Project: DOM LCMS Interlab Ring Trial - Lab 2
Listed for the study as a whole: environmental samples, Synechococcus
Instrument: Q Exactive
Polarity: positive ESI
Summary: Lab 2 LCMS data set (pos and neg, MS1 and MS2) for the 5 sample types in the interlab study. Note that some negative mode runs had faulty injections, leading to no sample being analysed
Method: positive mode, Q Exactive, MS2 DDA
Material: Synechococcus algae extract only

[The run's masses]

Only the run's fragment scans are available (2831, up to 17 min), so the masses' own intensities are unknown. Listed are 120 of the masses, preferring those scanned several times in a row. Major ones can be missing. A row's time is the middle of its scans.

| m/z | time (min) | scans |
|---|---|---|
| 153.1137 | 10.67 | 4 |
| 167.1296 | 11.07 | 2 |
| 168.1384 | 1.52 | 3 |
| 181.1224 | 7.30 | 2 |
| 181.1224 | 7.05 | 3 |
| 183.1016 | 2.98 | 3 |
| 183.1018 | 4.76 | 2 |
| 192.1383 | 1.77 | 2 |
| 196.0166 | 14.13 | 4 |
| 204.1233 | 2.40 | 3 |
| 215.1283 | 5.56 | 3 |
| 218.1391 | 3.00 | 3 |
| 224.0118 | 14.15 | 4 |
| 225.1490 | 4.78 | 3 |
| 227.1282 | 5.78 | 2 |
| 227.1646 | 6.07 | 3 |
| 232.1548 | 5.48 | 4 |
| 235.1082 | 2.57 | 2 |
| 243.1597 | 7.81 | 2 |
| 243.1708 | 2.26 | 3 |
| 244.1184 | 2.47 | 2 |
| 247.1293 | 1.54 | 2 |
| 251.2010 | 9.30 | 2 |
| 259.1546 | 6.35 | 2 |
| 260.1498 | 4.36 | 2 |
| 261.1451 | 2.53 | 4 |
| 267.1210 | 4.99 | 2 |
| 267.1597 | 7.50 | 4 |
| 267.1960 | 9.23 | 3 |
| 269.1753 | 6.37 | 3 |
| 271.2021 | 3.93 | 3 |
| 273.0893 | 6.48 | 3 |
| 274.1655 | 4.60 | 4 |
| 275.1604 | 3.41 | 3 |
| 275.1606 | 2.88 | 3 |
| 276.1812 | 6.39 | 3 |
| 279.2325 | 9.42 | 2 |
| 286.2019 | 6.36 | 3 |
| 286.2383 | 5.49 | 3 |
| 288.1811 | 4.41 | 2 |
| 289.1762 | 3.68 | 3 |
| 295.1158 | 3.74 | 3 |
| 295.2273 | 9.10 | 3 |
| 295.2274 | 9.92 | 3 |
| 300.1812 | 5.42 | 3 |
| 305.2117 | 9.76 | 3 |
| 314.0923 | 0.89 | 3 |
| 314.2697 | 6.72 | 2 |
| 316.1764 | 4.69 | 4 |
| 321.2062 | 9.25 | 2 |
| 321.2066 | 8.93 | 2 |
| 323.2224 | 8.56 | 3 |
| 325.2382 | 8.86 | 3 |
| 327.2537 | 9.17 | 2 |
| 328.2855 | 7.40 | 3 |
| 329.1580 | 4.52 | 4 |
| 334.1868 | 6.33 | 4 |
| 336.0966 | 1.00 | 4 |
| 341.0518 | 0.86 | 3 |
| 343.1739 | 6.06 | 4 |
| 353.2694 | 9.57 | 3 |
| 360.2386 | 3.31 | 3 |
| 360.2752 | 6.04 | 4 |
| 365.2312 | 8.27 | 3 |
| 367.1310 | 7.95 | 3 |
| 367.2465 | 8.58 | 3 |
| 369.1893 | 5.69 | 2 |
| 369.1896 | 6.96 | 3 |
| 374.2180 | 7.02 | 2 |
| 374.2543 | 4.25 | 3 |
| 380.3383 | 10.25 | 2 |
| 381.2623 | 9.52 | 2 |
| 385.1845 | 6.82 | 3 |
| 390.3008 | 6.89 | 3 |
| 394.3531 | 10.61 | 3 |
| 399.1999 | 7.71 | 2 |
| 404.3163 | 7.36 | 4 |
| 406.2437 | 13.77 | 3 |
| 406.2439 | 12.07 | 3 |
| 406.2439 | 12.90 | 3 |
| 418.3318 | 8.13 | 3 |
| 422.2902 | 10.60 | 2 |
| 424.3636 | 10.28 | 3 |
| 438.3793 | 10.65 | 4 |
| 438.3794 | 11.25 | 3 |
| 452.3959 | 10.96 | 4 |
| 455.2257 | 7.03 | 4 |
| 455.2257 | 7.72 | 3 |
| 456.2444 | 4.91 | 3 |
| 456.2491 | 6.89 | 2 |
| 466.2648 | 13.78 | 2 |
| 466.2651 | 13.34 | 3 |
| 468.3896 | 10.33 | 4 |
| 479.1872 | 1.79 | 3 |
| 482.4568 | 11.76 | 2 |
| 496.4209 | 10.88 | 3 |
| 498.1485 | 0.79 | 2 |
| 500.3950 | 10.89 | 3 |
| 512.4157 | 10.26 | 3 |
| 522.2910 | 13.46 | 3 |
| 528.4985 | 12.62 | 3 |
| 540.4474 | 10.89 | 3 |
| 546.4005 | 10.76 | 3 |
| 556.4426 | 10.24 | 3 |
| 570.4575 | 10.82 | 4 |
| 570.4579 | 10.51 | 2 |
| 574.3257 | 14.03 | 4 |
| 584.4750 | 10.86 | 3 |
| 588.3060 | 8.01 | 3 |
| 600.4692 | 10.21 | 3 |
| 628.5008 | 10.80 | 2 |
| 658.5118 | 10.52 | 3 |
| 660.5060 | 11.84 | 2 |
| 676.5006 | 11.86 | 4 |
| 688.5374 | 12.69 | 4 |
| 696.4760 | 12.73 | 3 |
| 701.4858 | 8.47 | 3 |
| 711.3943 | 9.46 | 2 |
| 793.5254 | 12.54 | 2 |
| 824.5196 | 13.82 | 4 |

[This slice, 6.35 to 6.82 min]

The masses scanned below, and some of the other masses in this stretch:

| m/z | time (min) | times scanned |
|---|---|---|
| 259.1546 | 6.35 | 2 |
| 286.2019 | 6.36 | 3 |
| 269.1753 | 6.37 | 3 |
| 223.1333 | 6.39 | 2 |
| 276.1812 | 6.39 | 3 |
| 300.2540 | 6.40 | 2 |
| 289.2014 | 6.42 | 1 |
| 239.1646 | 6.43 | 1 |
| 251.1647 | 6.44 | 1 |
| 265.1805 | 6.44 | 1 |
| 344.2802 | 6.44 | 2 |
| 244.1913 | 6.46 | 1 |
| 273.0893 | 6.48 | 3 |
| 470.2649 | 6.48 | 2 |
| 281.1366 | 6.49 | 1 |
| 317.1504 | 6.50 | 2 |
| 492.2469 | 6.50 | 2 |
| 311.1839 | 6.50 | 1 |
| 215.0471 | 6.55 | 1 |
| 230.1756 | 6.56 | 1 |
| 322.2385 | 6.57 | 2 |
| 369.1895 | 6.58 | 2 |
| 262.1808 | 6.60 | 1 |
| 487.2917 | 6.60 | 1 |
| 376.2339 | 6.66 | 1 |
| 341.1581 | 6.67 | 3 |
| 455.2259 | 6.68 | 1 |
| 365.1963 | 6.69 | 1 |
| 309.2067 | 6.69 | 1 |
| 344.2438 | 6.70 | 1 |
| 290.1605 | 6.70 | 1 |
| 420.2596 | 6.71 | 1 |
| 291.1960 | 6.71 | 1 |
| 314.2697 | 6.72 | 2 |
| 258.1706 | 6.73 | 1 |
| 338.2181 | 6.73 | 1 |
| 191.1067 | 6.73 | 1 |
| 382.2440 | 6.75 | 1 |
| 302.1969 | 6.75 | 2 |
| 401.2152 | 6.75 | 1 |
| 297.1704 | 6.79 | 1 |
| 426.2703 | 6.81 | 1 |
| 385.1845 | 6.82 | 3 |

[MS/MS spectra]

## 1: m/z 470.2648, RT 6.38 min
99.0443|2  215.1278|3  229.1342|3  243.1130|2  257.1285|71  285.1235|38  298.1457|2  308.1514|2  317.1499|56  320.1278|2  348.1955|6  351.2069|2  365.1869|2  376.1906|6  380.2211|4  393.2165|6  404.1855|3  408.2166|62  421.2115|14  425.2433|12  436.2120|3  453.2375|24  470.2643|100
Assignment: The ion is C26H36N3O5+. Estimated probability 0.92.
Annotated peaks:
- 215.1278 = C11H19O4+
- 229.1342 = C14H17N2O+
- 257.1285 = C15H17N2O2+
- 285.1235 = C16H17N2O3+
- 317.1499 = C17H21N2O4+
- 348.1955 = C23H26NO2+
- 376.1906 = C24H26NO3+
- 380.2211 = C24H30NO3+ (C2H6N2O2 lost)
- 393.2165 = C24H29N2O3+ (C2H7NO2 lost)
- 408.2166 = C25H30NO4+ (CH6N2O lost)
- 421.2115 = C25H29N2O4+
- 425.2433 = C25H33N2O4+ (CH3NO lost)
- 453.2375 = C26H33N2O5+ (NH3 lost)
- 470.2643 = precursor

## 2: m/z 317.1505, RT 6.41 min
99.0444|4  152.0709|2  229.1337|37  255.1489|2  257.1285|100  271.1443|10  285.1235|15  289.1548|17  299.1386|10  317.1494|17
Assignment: The ion is C17H21N2O4+. Estimated probability 1.00. Likely class: Tetrapyrroles and derivatives.
Annotated peaks:
- 229.1337 = C14H17N2O+ (C3H4O3 lost)
- 257.1285 = C15H17N2O2+ (C2H4O2 lost)
- 271.1443 = C16H19N2O2+ (CH2O2 lost)
- 285.1235 = C16H17N2O3+ (CH4O lost)
- 289.1548 = C16H21N2O3+ (CO lost)
- 299.1386 = C17H19N2O3+ (H2O lost)
- 317.1494 = precursor

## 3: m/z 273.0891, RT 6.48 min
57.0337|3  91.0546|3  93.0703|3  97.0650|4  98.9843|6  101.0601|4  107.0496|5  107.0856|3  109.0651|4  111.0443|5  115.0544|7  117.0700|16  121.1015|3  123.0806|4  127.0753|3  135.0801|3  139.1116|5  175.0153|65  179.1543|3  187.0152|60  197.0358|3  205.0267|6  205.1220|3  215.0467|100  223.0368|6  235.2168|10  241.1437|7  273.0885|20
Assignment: Best ion formula, uncertain: C12H18O5P+. Estimated probability 0.78.
Annotated peaks:
- 97.0650 = C6H9O+
- 98.9843 = H4O4P+
- 101.0601 = C5H9O2+
- 107.0496 = C7H7O+
- 111.0443 = C6H7O2+
- 115.0544 = C9H7+
- 117.0700 = C9H9+
- 139.1116 = C9H15O+
- 175.0153 = C6H8O4P+ (C6H10O lost)
- 187.0152 = C7H8O4P+ (C5H10O lost)
- 205.0267 = C7H10O5P+ (C5H8 lost)
- 215.0467 = C9H12O4P+ (C3H6O lost)
- 273.0885 = precursor

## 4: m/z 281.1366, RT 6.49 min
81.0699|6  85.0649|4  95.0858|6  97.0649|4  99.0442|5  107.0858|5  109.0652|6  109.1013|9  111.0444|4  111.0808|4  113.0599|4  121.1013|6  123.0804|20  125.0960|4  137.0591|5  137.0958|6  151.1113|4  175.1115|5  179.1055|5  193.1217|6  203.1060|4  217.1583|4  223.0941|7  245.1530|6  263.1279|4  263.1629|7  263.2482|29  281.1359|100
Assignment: The ion is C13H22NaO5+. This ion alone may not settle the call. Estimated probability 0.97.
Annotated peaks:
- 81.0699 = C6H9+
- 85.0649 = C5H9O+
- 95.0858 = C7H11+
- 97.0649 = C6H9O+
- 99.0442 = C5H7O2+
- 107.0858 = C8H11+
- 109.0652 = C7H9O+
- 109.1013 = C8H13+
- 111.0444 = C6H7O2+
- 111.0808 = C7H11O+
- 113.0599 = C6H9O2+
- 137.0591 = C8H9O2+
- 151.1113 = C10H15O+
- 175.1115 = C12H15O+
- 193.1217 = C12H17O2+
- 203.1060 = C13H15O2+
- 223.0941 = C10H16NaO4+ (C3H6O lost)
- 281.1359 = precursor

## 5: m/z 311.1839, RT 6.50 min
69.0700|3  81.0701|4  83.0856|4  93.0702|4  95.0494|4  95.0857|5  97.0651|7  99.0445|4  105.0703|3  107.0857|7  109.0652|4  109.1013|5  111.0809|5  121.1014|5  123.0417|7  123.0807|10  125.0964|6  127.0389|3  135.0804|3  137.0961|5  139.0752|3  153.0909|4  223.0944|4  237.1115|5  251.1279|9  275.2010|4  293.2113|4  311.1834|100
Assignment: Best ion formula, uncertain: C15H28NaO5+. Estimated probability 0.50.
Annotated peaks:
- 69.0700 = C5H9+
- 81.0701 = C6H9+
- 83.0856 = C6H11+
- 93.0702 = C7H9+
- 95.0494 = C6H7O+
- 95.0857 = C7H11+
- 97.0651 = C6H9O+
- 99.0445 = C5H7O2+
- 105.0703 = C8H9+
- 107.0857 = C8H11+
- 109.0652 = C7H9O+
- 109.1013 = C8H13+
- 111.0809 = C7H11O+
- 123.0417 = C5H8NaO2+
- 127.0389 = C6H7O3+
- 135.0804 = C9H11O+
- 139.0752 = C8H11O2+
- 153.0909 = C9H13O2+
- 223.0944 = C10H16NaO4+ (C5H12O lost)
- 311.1834 = precursor

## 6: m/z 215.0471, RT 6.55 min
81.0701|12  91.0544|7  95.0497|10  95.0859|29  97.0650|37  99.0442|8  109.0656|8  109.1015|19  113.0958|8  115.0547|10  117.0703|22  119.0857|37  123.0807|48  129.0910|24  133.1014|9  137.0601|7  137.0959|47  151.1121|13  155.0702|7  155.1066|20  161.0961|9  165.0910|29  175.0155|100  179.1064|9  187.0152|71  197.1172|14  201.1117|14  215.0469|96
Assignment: Best ion formula, uncertain: C9H12O4P+. The call may need more than this one scan. Estimated probability 0.82.
Annotated peaks:
- 81.0701 = C6H9+
- 91.0544 = C7H7+
- 95.0497 = C6H7O+
- 95.0859 = C7H11+
- 97.0650 = C6H9O+
- 109.0656 = C7H9O+
- 115.0547 = C9H7+
- 117.0703 = C9H9+ (H3PO4 lost)
- 119.0857 = C9H11+ (HO4P lost)
- 175.0155 = C6H8O4P+ (C3H4 lost)
- 187.0152 = C7H8O4P+ (C2H4 lost)
- 215.0469 = precursor

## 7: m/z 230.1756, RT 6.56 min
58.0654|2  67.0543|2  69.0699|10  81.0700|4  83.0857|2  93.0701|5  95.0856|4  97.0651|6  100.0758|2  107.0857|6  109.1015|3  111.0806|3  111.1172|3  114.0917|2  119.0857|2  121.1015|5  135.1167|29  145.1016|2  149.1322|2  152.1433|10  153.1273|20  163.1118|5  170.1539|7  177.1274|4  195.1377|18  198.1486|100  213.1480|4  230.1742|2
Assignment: The ion is C12H24NO3+. Estimated probability 1.00.
Annotated peaks:
- 69.0699 = C5H9+
- 93.0701 = C7H9+
- 97.0651 = C6H9O+
- 107.0857 = C8H11+
- 135.1167 = C10H15+
- 152.1433 = C10H18N+ (C2H6O3 lost)
- 153.1273 = C10H17O+ (C2H7NO2 lost)
- 163.1118 = C11H15O+
- 170.1539 = C10H20NO+ (C2H4O2 lost)
- 177.1274 = C12H17O+ (2 H2O + NH3 lost)
- 195.1377 = C12H19O2+ (H2O + NH3 lost)
- 198.1486 = C11H20NO2+ (CH4O lost)
- 213.1480 = C12H21O3+ (NH3 lost)
- 230.1742 = precursor

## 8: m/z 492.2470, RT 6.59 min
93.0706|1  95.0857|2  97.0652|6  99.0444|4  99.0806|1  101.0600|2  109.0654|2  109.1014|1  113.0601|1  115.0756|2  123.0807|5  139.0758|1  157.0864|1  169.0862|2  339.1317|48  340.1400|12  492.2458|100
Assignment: Fragments with one fitting formula: 99.0444 C5H7O2+, 97.0652 C6H9O+.

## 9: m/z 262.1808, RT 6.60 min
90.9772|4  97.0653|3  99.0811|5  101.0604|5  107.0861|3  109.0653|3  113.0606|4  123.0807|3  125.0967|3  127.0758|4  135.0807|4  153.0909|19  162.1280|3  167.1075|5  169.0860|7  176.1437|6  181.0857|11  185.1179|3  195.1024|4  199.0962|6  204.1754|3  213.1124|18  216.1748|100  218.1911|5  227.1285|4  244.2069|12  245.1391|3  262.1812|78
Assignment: Ion C16H24NO2+, likely [M+H]+ of C16H23NO2; structure open. Estimated probability 0.80.
Annotated peaks:
- 99.0811 = C6H11O+
- 101.0604 = C5H9O2+
- 135.0807 = C9H11O+
- 153.0909 = C9H13O2+
- 167.1075 = C10H15O2+ (C6H9N lost)
- 176.1437 = C12H18N+ (C4H6O2 lost)
- 216.1748 = C15H22N+ (CH2O2 lost)
- 218.1911 = C15H24N+ (CO2 lost)
- 262.1812 = precursor

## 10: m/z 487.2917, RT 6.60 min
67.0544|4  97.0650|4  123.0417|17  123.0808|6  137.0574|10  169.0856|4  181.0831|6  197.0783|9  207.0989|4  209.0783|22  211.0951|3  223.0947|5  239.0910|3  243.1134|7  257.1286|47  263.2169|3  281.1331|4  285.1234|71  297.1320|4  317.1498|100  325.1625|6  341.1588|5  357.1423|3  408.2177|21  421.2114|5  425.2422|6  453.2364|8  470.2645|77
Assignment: Best ion formula, uncertain: C26H39N4O5+. Estimated probability 0.86.
Annotated peaks:
- 97.0650 = C6H9O+
- 243.1134 = C14H15N2O2+
- 257.1286 = C15H17N2O2+
- 285.1234 = C16H17N2O3+
- 317.1498 = C17H21N2O4+
- 408.2177 = C25H30NO4+
- 470.2645 = C26H36N3O5+ (NH3 lost)

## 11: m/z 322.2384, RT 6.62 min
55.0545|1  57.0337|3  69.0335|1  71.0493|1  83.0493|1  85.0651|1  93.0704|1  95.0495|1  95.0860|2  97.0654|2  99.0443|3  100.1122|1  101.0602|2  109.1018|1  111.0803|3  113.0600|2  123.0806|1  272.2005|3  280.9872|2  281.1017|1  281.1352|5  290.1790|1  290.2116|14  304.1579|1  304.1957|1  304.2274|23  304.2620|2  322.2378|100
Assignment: The ion is C19H32NO3+. Estimated probability 0.99.
Annotated peaks:
- 55.0545 = C4H7+
- 57.0337 = C3H5O+
- 69.0335 = C4H5O+
- 71.0493 = C4H7O+
- 85.0651 = C5H9O+
- 93.0704 = C7H9+
- 95.0495 = C6H7O+
- 95.0860 = C7H11+
- 97.0654 = C6H9O+
- 99.0443 = C5H7O2+
- 100.1122 = C6H14N+
- 101.0602 = C5H9O2+
- 109.1018 = C8H13+
- 111.0803 = C7H11O+
- 113.0600 = C6H9O2+
- 272.2005 = C18H26NO+
- 290.2116 = C18H28NO2+ (CH4O lost)
- 304.2274 = C19H30NO2+ (H2O lost)
- 322.2378 = precursor

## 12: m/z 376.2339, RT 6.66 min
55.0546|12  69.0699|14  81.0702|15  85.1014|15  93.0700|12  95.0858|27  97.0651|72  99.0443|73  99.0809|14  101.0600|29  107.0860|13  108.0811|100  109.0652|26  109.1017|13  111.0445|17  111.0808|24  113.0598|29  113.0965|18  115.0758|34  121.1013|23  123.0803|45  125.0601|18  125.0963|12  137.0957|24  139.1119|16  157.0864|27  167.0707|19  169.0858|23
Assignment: The ion is C18H34NO7+. Estimated probability 0.98.
Annotated peaks:
- 55.0546 = C4H7+
- 69.0699 = C5H9+
- 81.0702 = C6H9+
- 85.1014 = C6H13+
- 93.0700 = C7H9+
- 95.0858 = C7H11+
- 97.0651 = C6H9O+
- 99.0443 = C5H7O2+
- 99.0809 = C6H11O+
- 101.0600 = C5H9O2+
- 107.0860 = C8H11+
- 109.0652 = C7H9O+
- 109.1017 = C8H13+
- 111.0445 = C6H7O2+
- 111.0808 = C7H11O+
- 113.0598 = C6H9O2+
- 113.0965 = C7H13O+
- 115.0758 = C6H11O2+
- 125.0601 = C7H9O2+
- 139.1119 = C9H15O+
- 157.0864 = C8H13O3+
- 167.0707 = C9H11O3+
- 169.0858 = C9H13O3+

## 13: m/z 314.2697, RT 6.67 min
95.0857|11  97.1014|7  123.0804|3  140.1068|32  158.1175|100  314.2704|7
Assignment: The ion is C18H36NO3+. Estimated probability 1.00.
Annotated peaks:
- 95.0857 = C7H11+
- 97.1014 = C7H13+
- 140.1068 = C8H14NO+
- 158.1175 = C8H16NO2+
- 314.2704 = precursor

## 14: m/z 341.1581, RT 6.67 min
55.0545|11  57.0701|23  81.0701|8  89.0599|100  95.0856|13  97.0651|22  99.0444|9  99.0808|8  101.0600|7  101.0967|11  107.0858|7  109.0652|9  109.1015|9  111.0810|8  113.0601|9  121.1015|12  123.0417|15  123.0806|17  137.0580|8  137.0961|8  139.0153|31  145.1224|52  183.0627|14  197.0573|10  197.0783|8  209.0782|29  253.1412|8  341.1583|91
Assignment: Best ion formula, uncertain: C15H26NaO7+. This ion alone may not settle the call. Estimated probability 0.67.
Annotated peaks:
- 55.0545 = C4H7+
- 57.0701 = C4H9+
- 81.0701 = C6H9+
- 89.0599 = C4H9O2+
- 95.0856 = C7H11+
- 97.0651 = C6H9O+
- 99.0444 = C5H7O2+
- 99.0808 = C6H11O+
- 101.0600 = C5H9O2+
- 101.0967 = C6H13O+
- 107.0858 = C8H11+
- 109.0652 = C7H9O+
- 109.1015 = C8H13+
- 111.0810 = C7H11O+
- 113.0601 = C6H9O2+
- 123.0417 = C5H8NaO2+
- 137.0580 = C6H10NaO2+
- 145.1224 = C8H17O2+
- 183.0627 = C7H12NaO4+
- 197.0783 = C8H14NaO4+
- 209.0782 = C9H14NaO4+
- 253.1412 = C12H22NaO4+ (C3H4O3 lost)
- 341.1583 = precursor

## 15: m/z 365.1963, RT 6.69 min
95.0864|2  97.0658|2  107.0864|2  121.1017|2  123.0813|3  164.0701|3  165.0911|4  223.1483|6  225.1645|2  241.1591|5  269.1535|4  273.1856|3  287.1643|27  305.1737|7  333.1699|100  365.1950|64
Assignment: The ion is C20H29O6+. Estimated probability 1.00.
Annotated peaks:
- 223.1483 = C17H19+
- 241.1591 = C17H21O+
- 269.1535 = C18H21O2+
- 287.1643 = C18H23O3+ (C2H6O3 lost)
- 333.1699 = C19H25O5+ (CH4O lost)
- 365.1950 = precursor

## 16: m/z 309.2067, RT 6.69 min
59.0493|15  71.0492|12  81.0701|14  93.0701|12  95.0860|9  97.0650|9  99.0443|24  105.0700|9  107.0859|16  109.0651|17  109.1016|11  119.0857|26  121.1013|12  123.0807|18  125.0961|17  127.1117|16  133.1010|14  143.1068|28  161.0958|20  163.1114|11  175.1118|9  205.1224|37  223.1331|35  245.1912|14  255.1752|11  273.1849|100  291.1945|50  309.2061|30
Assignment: The ion is C18H29O4+. Estimated probability 1.00.
Annotated peaks:
- 59.0493 = C3H7O+
- 71.0492 = C4H7O+
- 81.0701 = C6H9+
- 93.0701 = C7H9+
- 95.0860 = C7H11+
- 97.0650 = C6H9O+
- 99.0443 = C5H7O2+
- 105.0700 = C8H9+
- 107.0859 = C8H11+
- 109.0651 = C7H9O+
- 109.1016 = C8H13+
- 119.0857 = C9H11+
- 127.1117 = C8H15O+
- 133.1010 = C10H13+
- 143.1068 = C8H15O2+
- 161.0958 = C11H13O+
- 163.1114 = C11H15O+
- 175.1118 = C12H15O+
- 205.1224 = C13H17O2+
- 223.1331 = C13H19O3+ (C5H10O lost)
- 245.1912 = C17H25O+ (CH2O2 + H2O lost)
- 255.1752 = C18H23O+ (3 H2O lost)
- 273.1849 = C18H25O2+ (2 H2O lost)
- 309.2061 = precursor

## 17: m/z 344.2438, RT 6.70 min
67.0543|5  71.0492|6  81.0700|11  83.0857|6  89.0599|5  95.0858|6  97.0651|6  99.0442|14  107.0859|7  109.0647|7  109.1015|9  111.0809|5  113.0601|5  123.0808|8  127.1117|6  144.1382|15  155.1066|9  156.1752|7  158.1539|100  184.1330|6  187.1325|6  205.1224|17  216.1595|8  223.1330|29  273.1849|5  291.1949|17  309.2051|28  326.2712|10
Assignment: Best ion formula, uncertain: C18H34NO5+. Estimated probability 0.76.
Annotated peaks:
- 67.0543 = C5H7+
- 71.0492 = C4H7O+
- 81.0700 = C6H9+
- 83.0857 = C6H11+
- 95.0858 = C7H11+
- 97.0651 = C6H9O+
- 99.0442 = C5H7O2+
- 107.0859 = C8H11+
- 109.0647 = C7H9O+
- 109.1015 = C8H13+
- 111.0809 = C7H11O+
- 113.0601 = C6H9O2+
- 127.1117 = C8H15O+
- 155.1066 = C9H15O2+
- 156.1752 = C10H22N+
- 158.1539 = C9H20NO+
- 184.1330 = C10H18NO2+
- 187.1325 = C10H19O3+
- 216.1595 = C11H22NO3+
- 273.1849 = C18H25O2+
- 291.1949 = C18H27O3+ (2 H2O + NH3 lost)

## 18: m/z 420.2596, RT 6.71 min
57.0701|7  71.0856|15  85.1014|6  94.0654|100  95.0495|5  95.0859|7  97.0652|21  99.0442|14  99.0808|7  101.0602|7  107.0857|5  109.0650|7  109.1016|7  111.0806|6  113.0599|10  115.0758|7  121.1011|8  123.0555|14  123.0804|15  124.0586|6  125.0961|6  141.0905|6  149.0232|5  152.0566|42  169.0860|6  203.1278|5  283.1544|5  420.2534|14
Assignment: Best ion formula, uncertain: C20H38NO8+. A better scan would help confirm this. Estimated probability 0.78.
Annotated peaks:
- 57.0701 = C4H9+
- 71.0856 = C5H11+
- 85.1014 = C6H13+
- 95.0495 = C6H7O+
- 95.0859 = C7H11+
- 97.0652 = C6H9O+
- 99.0442 = C5H7O2+
- 99.0808 = C6H11O+
- 101.0602 = C5H9O2+
- 107.0857 = C8H11+
- 109.0650 = C7H9O+
- 109.1016 = C8H13+
- 111.0806 = C7H11O+
- 113.0599 = C6H9O2+
- 115.0758 = C6H11O2+
- 141.0905 = C8H13O2+
- 149.0232 = C8H5O3+
- 169.0860 = C9H13O3+
- 203.1278 = C10H19O4+

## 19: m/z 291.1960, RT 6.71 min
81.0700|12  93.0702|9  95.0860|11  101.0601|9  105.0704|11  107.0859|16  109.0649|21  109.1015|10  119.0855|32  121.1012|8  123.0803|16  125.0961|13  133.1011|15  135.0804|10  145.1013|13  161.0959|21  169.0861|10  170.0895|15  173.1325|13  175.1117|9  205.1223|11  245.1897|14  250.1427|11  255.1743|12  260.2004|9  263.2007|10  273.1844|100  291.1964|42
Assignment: The ion is C18H27O3+. Estimated probability 0.99.
Annotated peaks:
- 81.0700 = C6H9+
- 93.0702 = C7H9+
- 95.0860 = C7H11+
- 101.0601 = C5H9O2+
- 105.0704 = C8H9+
- 107.0859 = C8H11+
- 109.0649 = C7H9O+
- 109.1015 = C8H13+
- 119.0855 = C9H11+
- 133.1011 = C10H13+
- 135.0804 = C9H11O+
- 145.1013 = C11H13+
- 161.0959 = C11H13O+
- 169.0861 = C9H13O3+
- 173.1325 = C13H17+
- 175.1117 = C12H15O+
- 205.1223 = C13H17O2+ (C5H10O lost)
- 245.1897 = C17H25O+ (CH2O2 lost)
- 255.1743 = C18H23O+ (2 H2O lost)
- 263.2007 = C17H27O2+ (CO lost)
- 273.1844 = C18H25O2+ (H2O lost)
- 291.1964 = precursor

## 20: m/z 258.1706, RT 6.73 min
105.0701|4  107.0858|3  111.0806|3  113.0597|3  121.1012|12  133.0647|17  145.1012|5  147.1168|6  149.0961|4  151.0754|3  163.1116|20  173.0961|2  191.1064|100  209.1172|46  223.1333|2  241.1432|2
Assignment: The ion is C13H24NO4+. Estimated probability 1.00.
Annotated peaks:
- 133.0647 = C9H9O+
- 145.1012 = C11H13+
- 147.1168 = C11H15+
- 163.1116 = C11H15O+
- 191.1064 = C12H15O2+
- 209.1172 = C12H17O3+

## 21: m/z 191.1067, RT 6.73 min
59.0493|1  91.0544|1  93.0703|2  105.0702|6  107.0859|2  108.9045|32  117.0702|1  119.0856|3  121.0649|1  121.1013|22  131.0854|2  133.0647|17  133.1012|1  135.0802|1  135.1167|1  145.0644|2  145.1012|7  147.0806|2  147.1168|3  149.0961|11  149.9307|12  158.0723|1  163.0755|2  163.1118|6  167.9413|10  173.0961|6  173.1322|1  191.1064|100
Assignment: The ion is C12H15O2+. Estimated probability 1.00.
Annotated peaks:
- 93.0703 = C7H9+ (C5H6O2 lost)
- 105.0702 = C8H9+ (C4H6O2 lost)
- 107.0859 = C8H11+ (C4H4O2 lost)
- 119.0856 = C9H11+ (C3H4O2 lost)
- 121.0649 = C8H9O+ (C4H6O lost)
- 131.0854 = C10H11+ (C2H4O2 lost)
- 133.0647 = C9H9O+ (C3H6O lost)
- 133.1012 = C10H13+ (C2H2O2 lost)
- 135.0802 = C9H11O+ (C3H4O lost)
- 145.0644 = C10H9O+ (C2H6O lost)
- 145.1012 = C11H13+ (CH2O2 lost)
- 147.0806 = C10H11O+ (C2H4O lost)
- 147.1168 = C11H15+ (CO2 lost)
- 149.0961 = C10H13O+ (C2H2O lost)
- 163.0755 = C10H11O2+ (C2H4 lost)
- 163.1118 = C11H15O+ (CO lost)
- 173.0961 = C12H13O+ (H2O lost)
- 191.1064 = precursor

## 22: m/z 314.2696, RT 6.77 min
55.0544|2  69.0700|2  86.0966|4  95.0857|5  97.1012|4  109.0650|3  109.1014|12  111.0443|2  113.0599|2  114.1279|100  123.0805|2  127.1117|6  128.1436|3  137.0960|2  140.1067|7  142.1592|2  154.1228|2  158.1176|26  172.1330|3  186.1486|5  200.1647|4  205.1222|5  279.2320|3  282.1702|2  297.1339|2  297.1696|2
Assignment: The ion is C18H36NO3+. Estimated probability 1.00.
Annotated peaks:
- 95.0857 = C7H11+
- 97.1012 = C7H13+
- 109.1014 = C8H13+
- 127.1117 = C8H15O+
- 158.1176 = C8H16NO2+
- 186.1486 = C10H20NO2+
- 200.1647 = C11H22NO2+

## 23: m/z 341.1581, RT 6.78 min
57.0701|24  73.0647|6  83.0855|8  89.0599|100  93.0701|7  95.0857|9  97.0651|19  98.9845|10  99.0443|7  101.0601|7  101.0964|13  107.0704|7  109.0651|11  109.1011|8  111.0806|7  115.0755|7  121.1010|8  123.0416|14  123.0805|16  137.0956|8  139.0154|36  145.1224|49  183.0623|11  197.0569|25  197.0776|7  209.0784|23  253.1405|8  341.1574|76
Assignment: Ion C15H26NaO7+, likely [M+Na]+ of C15H26O7; structure open. This ion alone may not settle the call. Estimated probability 0.83.
Annotated peaks:
- 57.0701 = C4H9+
- 73.0647 = C4H9O+
- 83.0855 = C6H11+
- 89.0599 = C4H9O2+
- 93.0701 = C7H9+
- 95.0857 = C7H11+
- 97.0651 = C6H9O+
- 99.0443 = C5H7O2+
- 101.0601 = C5H9O2+
- 101.0964 = C6H13O+
- 107.0704 = C4H11O3+
- 109.0651 = C7H9O+
- 109.1011 = C8H13+
- 111.0806 = C7H11O+
- 115.0755 = C6H11O2+
- 123.0416 = C5H8NaO2+
- 145.1224 = C8H17O2+
- 183.0623 = C7H12NaO4+
- 209.0784 = C9H14NaO4+
- 253.1405 = C12H22NaO4+ (C3H4O3 lost)
- 341.1574 = precursor

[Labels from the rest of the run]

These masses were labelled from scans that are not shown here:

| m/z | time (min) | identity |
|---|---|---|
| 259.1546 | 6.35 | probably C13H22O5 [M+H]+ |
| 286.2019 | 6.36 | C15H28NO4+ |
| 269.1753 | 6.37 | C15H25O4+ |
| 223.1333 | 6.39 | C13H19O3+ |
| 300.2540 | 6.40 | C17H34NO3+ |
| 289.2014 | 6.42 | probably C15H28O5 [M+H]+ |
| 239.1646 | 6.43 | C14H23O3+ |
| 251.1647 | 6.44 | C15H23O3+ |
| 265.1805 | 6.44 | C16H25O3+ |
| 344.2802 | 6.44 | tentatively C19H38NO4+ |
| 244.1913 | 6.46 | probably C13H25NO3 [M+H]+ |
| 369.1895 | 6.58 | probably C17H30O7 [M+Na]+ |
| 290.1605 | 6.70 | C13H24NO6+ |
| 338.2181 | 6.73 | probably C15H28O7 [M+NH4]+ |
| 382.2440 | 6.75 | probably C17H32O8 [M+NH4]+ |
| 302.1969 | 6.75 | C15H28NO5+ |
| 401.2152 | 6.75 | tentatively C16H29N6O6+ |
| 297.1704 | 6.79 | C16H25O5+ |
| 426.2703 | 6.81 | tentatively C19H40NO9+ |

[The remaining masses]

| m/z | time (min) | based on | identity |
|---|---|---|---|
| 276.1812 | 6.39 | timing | probably [M+NH4]+ of the molecule that gives 259.1546 (C13H22O5) |
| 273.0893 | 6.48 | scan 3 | tentatively C12H18O5P+ |
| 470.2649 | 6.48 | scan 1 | C26H36N3O5+ |
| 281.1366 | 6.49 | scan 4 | probably C13H22NaO5+ |
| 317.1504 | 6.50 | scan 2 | C17H21N2O4+ |
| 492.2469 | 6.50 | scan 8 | not assigned |
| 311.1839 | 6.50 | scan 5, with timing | probably [M+Na]+ of the molecule that gives 289.2014 (C15H28O5) |
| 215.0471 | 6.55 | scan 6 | tentatively C9H12O4P+ |
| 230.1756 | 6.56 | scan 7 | C12H24NO3+ |
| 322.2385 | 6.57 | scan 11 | C19H32NO3+ |
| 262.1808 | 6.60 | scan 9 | probably C16H23NO2 [M+H]+ |
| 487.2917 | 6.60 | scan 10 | tentatively C26H39N4O5+ |
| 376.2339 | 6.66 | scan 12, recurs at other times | C18H34NO7+ (perhaps background, or a peak's tail) |
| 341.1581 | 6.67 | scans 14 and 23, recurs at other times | probably C15H26O7 [M+Na]+ (perhaps background, or a peak's tail) |
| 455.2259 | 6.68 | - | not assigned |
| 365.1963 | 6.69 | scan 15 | C20H29O6+ |
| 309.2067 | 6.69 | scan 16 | C18H29O4+ |
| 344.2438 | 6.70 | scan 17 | tentatively C18H34NO5+ |
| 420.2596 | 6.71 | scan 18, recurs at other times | tentatively C20H38NO8+ (perhaps background, or a peak's tail) |
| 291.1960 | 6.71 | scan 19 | C18H27O3+ |
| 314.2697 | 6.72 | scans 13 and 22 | C18H36NO3+ |
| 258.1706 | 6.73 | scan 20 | C13H24NO4+ |
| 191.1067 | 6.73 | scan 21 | C12H15O2+ |
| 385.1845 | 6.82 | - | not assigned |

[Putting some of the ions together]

- At 6.35 min, 2 masses probably come from one molecule, C13H22O5: 259.1546 [M+H]+ and 276.1812 [M+NH4]+.
- At 6.42 min, 2 masses probably come from one molecule, C15H28O5: 289.2014 [M+H]+ and 311.1839 [M+Na]+.